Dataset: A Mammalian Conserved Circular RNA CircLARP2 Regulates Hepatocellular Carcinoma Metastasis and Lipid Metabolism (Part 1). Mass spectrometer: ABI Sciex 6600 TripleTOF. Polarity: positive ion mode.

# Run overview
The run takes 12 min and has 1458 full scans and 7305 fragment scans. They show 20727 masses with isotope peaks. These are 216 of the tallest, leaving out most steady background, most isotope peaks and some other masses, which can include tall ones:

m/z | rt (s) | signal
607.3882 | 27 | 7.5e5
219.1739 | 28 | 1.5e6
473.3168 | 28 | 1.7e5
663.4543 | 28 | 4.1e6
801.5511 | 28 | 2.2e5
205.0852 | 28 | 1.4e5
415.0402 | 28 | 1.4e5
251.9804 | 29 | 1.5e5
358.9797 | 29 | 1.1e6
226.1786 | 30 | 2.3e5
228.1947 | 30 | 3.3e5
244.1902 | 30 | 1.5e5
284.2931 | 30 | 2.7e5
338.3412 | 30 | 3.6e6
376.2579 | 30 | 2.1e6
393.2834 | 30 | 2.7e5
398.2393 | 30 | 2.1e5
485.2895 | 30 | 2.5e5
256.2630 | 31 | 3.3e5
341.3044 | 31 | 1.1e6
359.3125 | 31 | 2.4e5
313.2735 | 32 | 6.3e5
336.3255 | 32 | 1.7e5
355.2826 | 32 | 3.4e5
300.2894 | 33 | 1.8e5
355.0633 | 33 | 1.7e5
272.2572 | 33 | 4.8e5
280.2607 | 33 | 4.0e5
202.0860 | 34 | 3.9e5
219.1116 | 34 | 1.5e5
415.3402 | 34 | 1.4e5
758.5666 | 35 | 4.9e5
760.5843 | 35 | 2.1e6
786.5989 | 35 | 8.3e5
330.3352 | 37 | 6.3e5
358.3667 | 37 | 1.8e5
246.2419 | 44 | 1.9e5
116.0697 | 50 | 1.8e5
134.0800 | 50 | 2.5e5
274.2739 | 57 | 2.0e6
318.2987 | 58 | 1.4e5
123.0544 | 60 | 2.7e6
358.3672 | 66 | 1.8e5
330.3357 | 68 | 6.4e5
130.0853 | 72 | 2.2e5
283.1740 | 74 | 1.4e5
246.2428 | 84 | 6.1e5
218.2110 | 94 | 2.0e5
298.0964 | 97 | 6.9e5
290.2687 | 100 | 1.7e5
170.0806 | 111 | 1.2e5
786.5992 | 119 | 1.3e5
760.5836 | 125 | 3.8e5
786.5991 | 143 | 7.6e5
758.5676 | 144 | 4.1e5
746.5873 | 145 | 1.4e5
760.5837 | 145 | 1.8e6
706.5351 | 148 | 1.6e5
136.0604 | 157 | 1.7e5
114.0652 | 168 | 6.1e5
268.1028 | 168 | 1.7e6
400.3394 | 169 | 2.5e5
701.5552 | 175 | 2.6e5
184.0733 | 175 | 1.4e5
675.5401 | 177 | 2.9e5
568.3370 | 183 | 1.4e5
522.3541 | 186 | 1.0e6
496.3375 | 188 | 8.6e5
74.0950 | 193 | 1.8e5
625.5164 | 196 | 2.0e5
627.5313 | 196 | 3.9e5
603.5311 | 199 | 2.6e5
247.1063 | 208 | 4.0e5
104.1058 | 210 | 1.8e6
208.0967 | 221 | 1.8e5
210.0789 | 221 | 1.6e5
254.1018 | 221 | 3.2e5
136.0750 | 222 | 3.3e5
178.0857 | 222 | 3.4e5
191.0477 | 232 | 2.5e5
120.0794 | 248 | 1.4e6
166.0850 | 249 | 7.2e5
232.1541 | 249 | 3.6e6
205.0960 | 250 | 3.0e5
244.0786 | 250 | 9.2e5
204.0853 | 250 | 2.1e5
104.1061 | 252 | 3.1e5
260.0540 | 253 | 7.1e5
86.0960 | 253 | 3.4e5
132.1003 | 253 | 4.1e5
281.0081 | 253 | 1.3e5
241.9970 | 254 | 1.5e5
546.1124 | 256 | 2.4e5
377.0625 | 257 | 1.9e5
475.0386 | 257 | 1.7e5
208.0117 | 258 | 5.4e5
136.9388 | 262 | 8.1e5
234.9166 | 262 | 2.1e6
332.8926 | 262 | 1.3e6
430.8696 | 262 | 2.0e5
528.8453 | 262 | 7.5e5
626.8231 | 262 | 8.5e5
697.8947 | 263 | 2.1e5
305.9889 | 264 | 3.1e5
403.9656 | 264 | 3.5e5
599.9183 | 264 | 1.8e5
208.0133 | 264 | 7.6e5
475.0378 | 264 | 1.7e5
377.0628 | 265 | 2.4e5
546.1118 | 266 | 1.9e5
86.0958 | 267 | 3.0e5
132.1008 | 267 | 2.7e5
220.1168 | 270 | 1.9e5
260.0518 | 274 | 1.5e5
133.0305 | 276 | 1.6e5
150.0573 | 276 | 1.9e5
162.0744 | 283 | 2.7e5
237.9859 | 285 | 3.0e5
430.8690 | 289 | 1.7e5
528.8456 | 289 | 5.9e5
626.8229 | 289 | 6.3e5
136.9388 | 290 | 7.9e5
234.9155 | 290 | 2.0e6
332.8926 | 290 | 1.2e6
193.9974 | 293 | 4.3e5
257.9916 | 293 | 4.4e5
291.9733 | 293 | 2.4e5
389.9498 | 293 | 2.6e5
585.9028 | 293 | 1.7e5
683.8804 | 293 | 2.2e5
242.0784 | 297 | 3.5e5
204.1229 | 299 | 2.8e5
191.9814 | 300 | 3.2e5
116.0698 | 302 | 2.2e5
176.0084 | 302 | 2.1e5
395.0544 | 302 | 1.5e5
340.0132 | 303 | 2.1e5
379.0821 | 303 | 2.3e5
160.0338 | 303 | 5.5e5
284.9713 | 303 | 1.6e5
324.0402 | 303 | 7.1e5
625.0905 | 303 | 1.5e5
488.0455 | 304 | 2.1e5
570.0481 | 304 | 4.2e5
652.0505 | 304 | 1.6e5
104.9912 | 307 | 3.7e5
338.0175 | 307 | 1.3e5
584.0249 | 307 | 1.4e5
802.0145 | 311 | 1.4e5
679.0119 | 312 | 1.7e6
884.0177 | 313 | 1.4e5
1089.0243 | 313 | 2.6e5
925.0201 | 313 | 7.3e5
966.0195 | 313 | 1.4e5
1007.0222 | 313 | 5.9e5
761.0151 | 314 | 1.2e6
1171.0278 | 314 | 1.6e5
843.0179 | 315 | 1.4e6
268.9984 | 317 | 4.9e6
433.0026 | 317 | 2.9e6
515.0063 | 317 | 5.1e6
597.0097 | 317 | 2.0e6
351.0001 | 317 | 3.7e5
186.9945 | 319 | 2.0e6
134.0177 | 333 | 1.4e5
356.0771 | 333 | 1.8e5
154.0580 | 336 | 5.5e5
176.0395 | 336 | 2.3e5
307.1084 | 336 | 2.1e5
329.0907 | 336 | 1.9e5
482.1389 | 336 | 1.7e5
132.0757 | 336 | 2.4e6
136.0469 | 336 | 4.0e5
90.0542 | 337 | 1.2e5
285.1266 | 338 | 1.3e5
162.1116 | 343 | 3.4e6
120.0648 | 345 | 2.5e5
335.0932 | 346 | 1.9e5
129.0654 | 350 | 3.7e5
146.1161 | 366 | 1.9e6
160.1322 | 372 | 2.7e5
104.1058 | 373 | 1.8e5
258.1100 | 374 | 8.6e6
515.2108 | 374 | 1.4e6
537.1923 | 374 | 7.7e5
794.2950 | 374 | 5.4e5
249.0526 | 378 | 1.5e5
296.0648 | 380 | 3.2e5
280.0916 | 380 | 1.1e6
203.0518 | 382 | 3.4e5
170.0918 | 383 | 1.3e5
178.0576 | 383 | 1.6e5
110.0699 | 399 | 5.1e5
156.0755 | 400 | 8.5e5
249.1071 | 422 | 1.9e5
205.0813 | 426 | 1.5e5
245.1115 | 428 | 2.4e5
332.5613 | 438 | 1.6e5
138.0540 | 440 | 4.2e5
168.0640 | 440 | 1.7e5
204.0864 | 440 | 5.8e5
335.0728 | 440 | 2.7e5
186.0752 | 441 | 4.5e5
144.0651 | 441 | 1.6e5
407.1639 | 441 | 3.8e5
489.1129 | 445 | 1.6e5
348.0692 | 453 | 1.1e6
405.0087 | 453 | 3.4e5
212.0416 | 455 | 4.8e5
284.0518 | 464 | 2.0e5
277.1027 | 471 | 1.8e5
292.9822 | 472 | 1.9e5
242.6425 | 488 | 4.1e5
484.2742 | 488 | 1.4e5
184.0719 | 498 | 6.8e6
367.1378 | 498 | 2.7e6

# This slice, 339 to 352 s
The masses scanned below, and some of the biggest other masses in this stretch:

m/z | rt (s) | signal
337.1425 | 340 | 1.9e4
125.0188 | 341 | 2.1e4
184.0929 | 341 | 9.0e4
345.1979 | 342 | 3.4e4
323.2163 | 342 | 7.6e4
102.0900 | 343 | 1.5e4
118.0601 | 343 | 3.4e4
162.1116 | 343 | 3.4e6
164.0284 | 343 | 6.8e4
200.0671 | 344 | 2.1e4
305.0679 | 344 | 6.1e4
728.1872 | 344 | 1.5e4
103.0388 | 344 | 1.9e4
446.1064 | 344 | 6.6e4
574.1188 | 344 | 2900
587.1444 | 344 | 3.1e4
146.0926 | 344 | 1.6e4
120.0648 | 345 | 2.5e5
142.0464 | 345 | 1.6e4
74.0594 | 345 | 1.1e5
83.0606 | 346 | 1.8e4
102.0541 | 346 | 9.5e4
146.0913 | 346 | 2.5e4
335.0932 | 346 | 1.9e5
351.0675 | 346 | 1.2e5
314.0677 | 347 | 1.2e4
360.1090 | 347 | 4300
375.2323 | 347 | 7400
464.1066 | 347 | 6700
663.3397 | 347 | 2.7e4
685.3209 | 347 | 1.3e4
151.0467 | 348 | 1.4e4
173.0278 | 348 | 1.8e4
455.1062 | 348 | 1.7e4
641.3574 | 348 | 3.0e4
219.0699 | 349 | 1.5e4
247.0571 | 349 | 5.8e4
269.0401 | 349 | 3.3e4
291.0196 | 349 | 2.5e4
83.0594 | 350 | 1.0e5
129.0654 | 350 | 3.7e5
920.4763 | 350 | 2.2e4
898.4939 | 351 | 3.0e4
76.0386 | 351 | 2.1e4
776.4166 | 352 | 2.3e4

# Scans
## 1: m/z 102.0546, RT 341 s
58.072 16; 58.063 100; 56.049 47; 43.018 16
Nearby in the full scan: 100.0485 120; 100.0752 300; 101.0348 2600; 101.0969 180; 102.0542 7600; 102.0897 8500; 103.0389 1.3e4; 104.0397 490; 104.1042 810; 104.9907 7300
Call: Likely formula C4H7NO2 ([M+H]+, ion C4H8NO2+). The spectrum may be mixed.

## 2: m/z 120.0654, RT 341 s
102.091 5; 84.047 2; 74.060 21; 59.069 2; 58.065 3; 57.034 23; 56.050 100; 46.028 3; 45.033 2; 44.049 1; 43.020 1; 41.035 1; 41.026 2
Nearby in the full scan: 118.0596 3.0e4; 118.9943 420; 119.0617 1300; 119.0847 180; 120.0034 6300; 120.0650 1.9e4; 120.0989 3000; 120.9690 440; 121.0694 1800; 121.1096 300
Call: Putatively threonine (C4H9NO3, [M+H]+): CC(O)C(N)C(=O)O Regioisomers cannot be ruled out by MS2. (Carboxylic acids and derivatives).
Fragment ions:
- 46.028 CH4NO+ (loss of C3H6O2)
- 56.050 C3H6N+ (loss of CH2O2 + H2O)
- 57.034 C3H5O+ (loss of CH5NO2)
- 58.065 C3H8N+ (loss of CH2O3)
- 74.060 C3H8NO+ (loss of CH2O2)

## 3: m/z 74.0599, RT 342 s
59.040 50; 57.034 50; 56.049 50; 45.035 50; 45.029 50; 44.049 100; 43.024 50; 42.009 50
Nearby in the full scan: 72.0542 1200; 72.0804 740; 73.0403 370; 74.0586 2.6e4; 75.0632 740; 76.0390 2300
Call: Likely formula C3H7NO ([M+H]+, ion C3H8NO+). Estimated probability 0.77.
Fragment ions:
- 44.049 C2H6N+ (loss of CH2O)
- 56.049 C3H6N+ (loss of H2O)
- 57.034 C3H5O+ (loss of NH3)

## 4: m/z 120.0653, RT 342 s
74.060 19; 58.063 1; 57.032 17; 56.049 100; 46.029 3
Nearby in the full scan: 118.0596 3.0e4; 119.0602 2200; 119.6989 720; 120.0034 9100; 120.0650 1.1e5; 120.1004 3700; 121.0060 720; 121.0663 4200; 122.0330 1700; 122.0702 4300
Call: Tentatively threonine, CC(O)C(N)C(=O)O (C4H9NO3, [M+H]+). Estimated probability 0.51. Likely class: Carboxylic acids and derivatives.
Possible structures for C4H9NO3 [M+H]+ (probability):
- threonine, CC(O)C(N)C(=O)O (51%)
- N-(1,1-dihydroxypropan-2-yl)formamide, CC(NC=O)C(O)O (4%)
- N-(1,2-dihydroxypropyl)formamide, CC(O)C(O)NC=O (3%)
- not listed (42%)
Fragment ions:
- 56.049 C3H6N+ (loss of CH2O2 + H2O)
- 57.032 C3H5O+ (loss of CH5NO2)
- 74.060 C3H8NO+ (loss of CH2O2)

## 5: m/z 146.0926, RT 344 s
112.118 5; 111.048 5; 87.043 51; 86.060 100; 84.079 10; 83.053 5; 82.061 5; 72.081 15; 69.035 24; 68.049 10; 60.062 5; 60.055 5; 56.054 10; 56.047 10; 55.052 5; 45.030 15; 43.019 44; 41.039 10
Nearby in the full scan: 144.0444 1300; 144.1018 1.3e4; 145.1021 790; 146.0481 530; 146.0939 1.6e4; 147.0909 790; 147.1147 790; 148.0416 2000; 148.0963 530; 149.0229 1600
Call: Likely formula C5H11N3O2 ([M+H]+, ion C5H12N3O2+). Estimated probability 0.94.
Possible structures for C5H11N3O2 [M+H]+ (probability):
- 4-guanidinobutanoic acid, NC(N)=NCCCC(=O)O (32%)
- 4-(hydrazinylmethylideneamino)butanoic acid, NN=CNCCCC(=O)O (6%)
- not listed (62%)
Fragment ions:
- 41.039 C3H5+
- 68.049 C4H6N+ (loss of CH6N2O2)
- 69.035 C4H5O+ (loss of CH7N3O)
- 72.081 C4H10N+ (loss of CH2N2O2)
- 86.060 C4H8NO+ (loss of CH4N2O)

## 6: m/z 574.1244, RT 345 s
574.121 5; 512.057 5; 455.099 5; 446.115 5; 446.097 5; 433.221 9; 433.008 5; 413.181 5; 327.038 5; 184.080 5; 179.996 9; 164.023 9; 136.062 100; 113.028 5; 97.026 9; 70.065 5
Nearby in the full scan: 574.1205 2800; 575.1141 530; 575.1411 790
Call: Likely formula C19H24N7O12P ([M+H]+, ion C19H25N7O12P+). Estimated probability 0.94.
Possible structures for C19H24N7O12P [M+H]+ (probability):
- Nc1ncnc2c1ncn2C1OC(CO)C(OP(=O)(O)OCC2OC(n3ccc(=O)[nH]c3=O)C(O)C2O)C1O (25%)
- Uridylyladenosine, Nc1ncnc2c1ncn2C1OC(COP(=O)(O)OC2C(CO)OC(n3ccc(=O)[nH]c3=O)C2O)C(O)C1O (17%)
- not listed (58%)
Fragment ions:
- 70.065 C4H8N+
- 413.181 C16H25N6O7+
- 455.099 C17H20N4O9P+
- 512.057 C16H15N7O11P+

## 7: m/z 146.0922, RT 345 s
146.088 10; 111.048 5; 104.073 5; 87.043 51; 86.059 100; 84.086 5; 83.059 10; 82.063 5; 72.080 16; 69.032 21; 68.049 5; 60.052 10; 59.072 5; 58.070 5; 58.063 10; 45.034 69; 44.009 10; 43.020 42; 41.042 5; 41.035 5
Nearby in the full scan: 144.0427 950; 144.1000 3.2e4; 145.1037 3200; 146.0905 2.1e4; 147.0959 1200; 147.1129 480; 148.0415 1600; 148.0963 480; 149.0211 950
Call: [M+H]+ of 4-guanidinobutanoic acid (C5H11N3O2); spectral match. O=C(O)CCCN=C(N)N. Belongs to Organic acids and derivatives > Carboxylic acids and derivatives.
Fragment ions:
- 45.034 C2H5O+
- 68.049 C4H6N+ (loss of CH6N2O2)
- 83.059 C4H7N2+ (loss of CH5NO2)
- 86.059 C4H8NO+ (loss of CH4N2O)

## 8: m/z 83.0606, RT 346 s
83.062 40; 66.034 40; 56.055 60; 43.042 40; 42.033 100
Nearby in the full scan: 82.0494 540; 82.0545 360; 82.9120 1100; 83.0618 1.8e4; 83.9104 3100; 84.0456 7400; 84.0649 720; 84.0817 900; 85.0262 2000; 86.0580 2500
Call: Tentative composition C4H7N2+. May be an in-source fragment. Estimated probability 0.68.
Fragment ions:
- 42.033 C2H4N+ (loss of C2H3N)
- 66.034 C4H4N+ (loss of NH3)

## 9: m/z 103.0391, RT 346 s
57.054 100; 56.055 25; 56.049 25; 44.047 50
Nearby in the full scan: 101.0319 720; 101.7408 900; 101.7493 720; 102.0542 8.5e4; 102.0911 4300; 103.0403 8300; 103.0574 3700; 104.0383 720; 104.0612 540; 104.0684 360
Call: Tentative composition C4H7O3+. Much of the strong signal is not assigned to this ion.

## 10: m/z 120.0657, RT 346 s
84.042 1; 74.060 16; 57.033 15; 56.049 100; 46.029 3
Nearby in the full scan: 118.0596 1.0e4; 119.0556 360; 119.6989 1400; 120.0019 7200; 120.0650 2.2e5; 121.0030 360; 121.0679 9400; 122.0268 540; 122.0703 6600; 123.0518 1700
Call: [M+H]+, C4H9NO3, CC(O)C(N)C(=O)O, threonine [level 2]. Compound class: Organic acids and derivatives / Carboxylic acids and derivatives.
Fragment ions:
- 46.029 CH4NO+ (loss of C3H6O2)
- 56.049 C3H6N+ (loss of CH2O2 + H2O)
- 57.033 C3H5O+ (loss of CH5NO2)
- 74.060 C3H8NO+ (loss of CH2O2)

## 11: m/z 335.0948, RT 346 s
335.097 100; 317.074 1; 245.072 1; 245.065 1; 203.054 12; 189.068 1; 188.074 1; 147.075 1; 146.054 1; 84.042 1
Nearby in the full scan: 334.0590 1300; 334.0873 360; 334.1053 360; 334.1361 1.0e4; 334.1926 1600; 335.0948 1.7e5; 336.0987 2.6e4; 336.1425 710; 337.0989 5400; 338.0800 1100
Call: Tentative composition C12H16N4NaO6+. This ion alone may not settle the call. Estimated probability 0.58.
Fragment ions:
- 84.042 C2H7NNaO+
- 147.075 C5H11N2O3+
- 203.054 C7H8N4NaO2+
- 335.097 precursor

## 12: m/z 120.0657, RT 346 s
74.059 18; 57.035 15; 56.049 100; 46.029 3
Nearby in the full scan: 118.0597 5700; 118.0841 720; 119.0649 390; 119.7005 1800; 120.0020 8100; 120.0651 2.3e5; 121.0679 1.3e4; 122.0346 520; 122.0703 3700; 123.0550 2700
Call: Tentatively threonine, CC(O)C(N)C(=O)O (C4H9NO3, [M+H]+). Estimated probability 0.51. Likely class: Carboxylic acids and derivatives.
Possible structures for C4H9NO3 [M+H]+ (probability):
- threonine, CC(O)C(N)C(=O)O (51%)
- N-(1,1-dihydroxypropan-2-yl)formamide, CC(NC=O)C(O)O (4%)
- N-(1,2-dihydroxypropyl)formamide, CC(O)C(O)NC=O (3%)
- not listed (42%)
Fragment ions:
- 56.049 C3H6N+ (loss of CH2O2 + H2O)
- 57.035 C3H5O+ (loss of CH5NO2)
- 74.059 C3H8NO+ (loss of CH2O2)

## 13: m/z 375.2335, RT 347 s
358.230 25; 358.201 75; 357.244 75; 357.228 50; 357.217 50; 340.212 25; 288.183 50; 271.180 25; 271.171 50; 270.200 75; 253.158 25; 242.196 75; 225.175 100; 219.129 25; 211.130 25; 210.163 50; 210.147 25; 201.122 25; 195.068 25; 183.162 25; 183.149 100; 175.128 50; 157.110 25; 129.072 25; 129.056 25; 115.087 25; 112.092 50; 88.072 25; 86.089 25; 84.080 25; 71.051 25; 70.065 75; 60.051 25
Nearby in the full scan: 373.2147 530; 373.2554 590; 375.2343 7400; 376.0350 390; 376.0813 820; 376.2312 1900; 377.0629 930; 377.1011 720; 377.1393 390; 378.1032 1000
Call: Low-mass fragments fit 115.087 C5H11N2O+, 84.080 C5H10N+, 70.065 C4H8N+. Possible markers: 84.080 (lysine or pipecolate immonium), 70.065 (proline immonium).

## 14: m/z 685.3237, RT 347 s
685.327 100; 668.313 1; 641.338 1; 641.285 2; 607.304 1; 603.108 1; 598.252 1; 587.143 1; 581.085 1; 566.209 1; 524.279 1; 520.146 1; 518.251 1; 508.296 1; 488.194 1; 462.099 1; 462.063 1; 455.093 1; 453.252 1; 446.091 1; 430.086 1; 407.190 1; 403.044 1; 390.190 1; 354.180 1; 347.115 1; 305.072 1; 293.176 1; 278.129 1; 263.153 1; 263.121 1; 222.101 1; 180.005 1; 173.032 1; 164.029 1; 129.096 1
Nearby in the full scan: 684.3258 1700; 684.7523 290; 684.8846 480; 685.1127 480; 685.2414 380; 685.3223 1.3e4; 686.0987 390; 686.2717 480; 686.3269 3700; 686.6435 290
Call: Mass differences fit CO2 to 641.338.

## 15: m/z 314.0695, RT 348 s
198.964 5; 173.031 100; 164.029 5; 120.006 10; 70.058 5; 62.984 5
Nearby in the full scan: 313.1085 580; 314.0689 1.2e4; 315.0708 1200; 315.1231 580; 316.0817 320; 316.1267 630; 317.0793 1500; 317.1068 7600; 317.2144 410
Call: Unknown.

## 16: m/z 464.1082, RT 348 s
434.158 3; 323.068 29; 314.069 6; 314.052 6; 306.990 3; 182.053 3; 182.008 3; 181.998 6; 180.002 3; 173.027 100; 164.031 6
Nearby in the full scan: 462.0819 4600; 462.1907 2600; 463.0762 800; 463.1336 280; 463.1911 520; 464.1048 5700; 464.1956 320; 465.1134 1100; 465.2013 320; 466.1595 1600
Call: Candidate ion formulas, none certain: C23H18N3O8+ 0.08.

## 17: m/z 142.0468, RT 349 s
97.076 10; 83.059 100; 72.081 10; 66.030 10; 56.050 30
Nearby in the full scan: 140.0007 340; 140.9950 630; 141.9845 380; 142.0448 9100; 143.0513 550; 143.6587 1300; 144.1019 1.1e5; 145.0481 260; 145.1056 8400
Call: Appears at about the same time as scan 2, and together they fit one molecule, C4H9NO3, as [M+H]+ there and [M+Na]+ here. The ion is then C4H9NNaO3+.

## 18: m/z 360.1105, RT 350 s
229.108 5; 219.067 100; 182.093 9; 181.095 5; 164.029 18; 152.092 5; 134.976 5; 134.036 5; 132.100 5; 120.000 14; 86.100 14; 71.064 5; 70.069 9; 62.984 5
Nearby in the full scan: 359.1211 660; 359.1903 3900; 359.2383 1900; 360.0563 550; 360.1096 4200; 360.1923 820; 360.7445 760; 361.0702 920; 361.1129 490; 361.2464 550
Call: Tentative composition C14H19N5NaO3S+. This ion alone may not settle the call. Estimated probability 0.80.
Fragment ions:
- 62.984 C2NaO+
- 152.092 C6H10N5+
- 181.095 C7H14N2NaO2+
- 229.108 C12H13N4O+

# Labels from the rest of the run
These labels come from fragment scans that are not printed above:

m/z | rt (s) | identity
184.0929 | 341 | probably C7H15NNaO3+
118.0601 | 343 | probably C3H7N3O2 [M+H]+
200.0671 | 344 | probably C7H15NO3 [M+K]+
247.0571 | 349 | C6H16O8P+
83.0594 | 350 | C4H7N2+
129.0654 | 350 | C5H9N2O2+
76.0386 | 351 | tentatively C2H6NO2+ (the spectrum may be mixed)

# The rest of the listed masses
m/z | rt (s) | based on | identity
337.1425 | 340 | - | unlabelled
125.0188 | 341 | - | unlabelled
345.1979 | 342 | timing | probably [2M+Na]+ of the molecule that gives 200.0671 (C7H15NO3)
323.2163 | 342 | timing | probably [2M+H]+ of the molecule that gives 200.0671 (C7H15NO3)
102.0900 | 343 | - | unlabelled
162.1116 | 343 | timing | probably [M+H]+ of the molecule that gives 200.0671 (C7H15NO3)
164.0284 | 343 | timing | probably [M+2Na-H]+ of the molecule that gives 120.0648 (putatively threonine)
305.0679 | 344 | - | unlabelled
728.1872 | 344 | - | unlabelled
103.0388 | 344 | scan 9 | tentatively C4H7O3+ (the spectrum may be mixed)
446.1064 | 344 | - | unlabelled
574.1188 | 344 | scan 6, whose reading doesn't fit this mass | unlabelled
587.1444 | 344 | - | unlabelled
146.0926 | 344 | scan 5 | probably C5H11N3O2 [M+H]+
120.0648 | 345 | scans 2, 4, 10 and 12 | putatively threonine, C4H9NO3 [M+H]+
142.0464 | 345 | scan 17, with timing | probably [M+Na]+ of the molecule that gives 120.0648 (putatively threonine)
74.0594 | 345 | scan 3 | probably C3H7NO [M+H]+
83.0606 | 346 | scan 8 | tentatively C4H7N2+
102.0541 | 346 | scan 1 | probably C4H7NO2 [M+H]+ (the spectrum may be mixed)
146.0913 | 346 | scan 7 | putatively 4-guanidinobutanoic acid, C5H11N3O2 [M+H]+
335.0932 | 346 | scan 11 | tentatively C12H16N4NaO6+
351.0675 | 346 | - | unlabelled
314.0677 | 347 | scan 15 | unlabelled
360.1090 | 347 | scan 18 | tentatively C14H19N5NaO3S+
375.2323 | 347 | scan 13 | unlabelled
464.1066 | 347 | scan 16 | unlabelled
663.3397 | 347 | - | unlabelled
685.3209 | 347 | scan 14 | unlabelled
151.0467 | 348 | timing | probably [M+Na]+ of the molecule that gives 129.0654 (C5H8N2O2)
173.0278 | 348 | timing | probably [M+2Na-H]+ of the molecule that gives 129.0654 (C5H8N2O2)
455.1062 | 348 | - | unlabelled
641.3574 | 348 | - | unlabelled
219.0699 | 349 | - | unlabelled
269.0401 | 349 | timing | probably [M+Na]+ of the molecule that gives 247.0571 (C6H15O8P)
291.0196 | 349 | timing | probably [M+2Na-H]+ of the molecule that gives 247.0571 (C6H15O8P)
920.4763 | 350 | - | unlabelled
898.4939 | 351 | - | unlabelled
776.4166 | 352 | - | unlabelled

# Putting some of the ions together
- At 344 s, 4 masses probably come from one molecule, C7H15NO3: 200.0671 [M+K]+, 162.1116 [M+H]+, 323.2163 [2M+H]+ and 345.1979 [2M+Na]+.
- At 345 s, 3 masses probably come from one molecule, putatively threonine (C4H9NO3): 120.0648 [M+H]+, 142.0464 [M+Na]+ and 164.0284 [M+2Na-H]+.
- At 349 s, 3 masses probably come from one molecule, C6H15O8P: 247.0571 [M+H]+, 269.0401 [M+Na]+ and 291.0196 [M+2Na-H]+.
- At 350 s, 3 masses probably come from one molecule, C5H8N2O2: 129.0654 [M+H]+, 151.0467 [M+Na]+ and 173.0278 [M+2Na-H]+.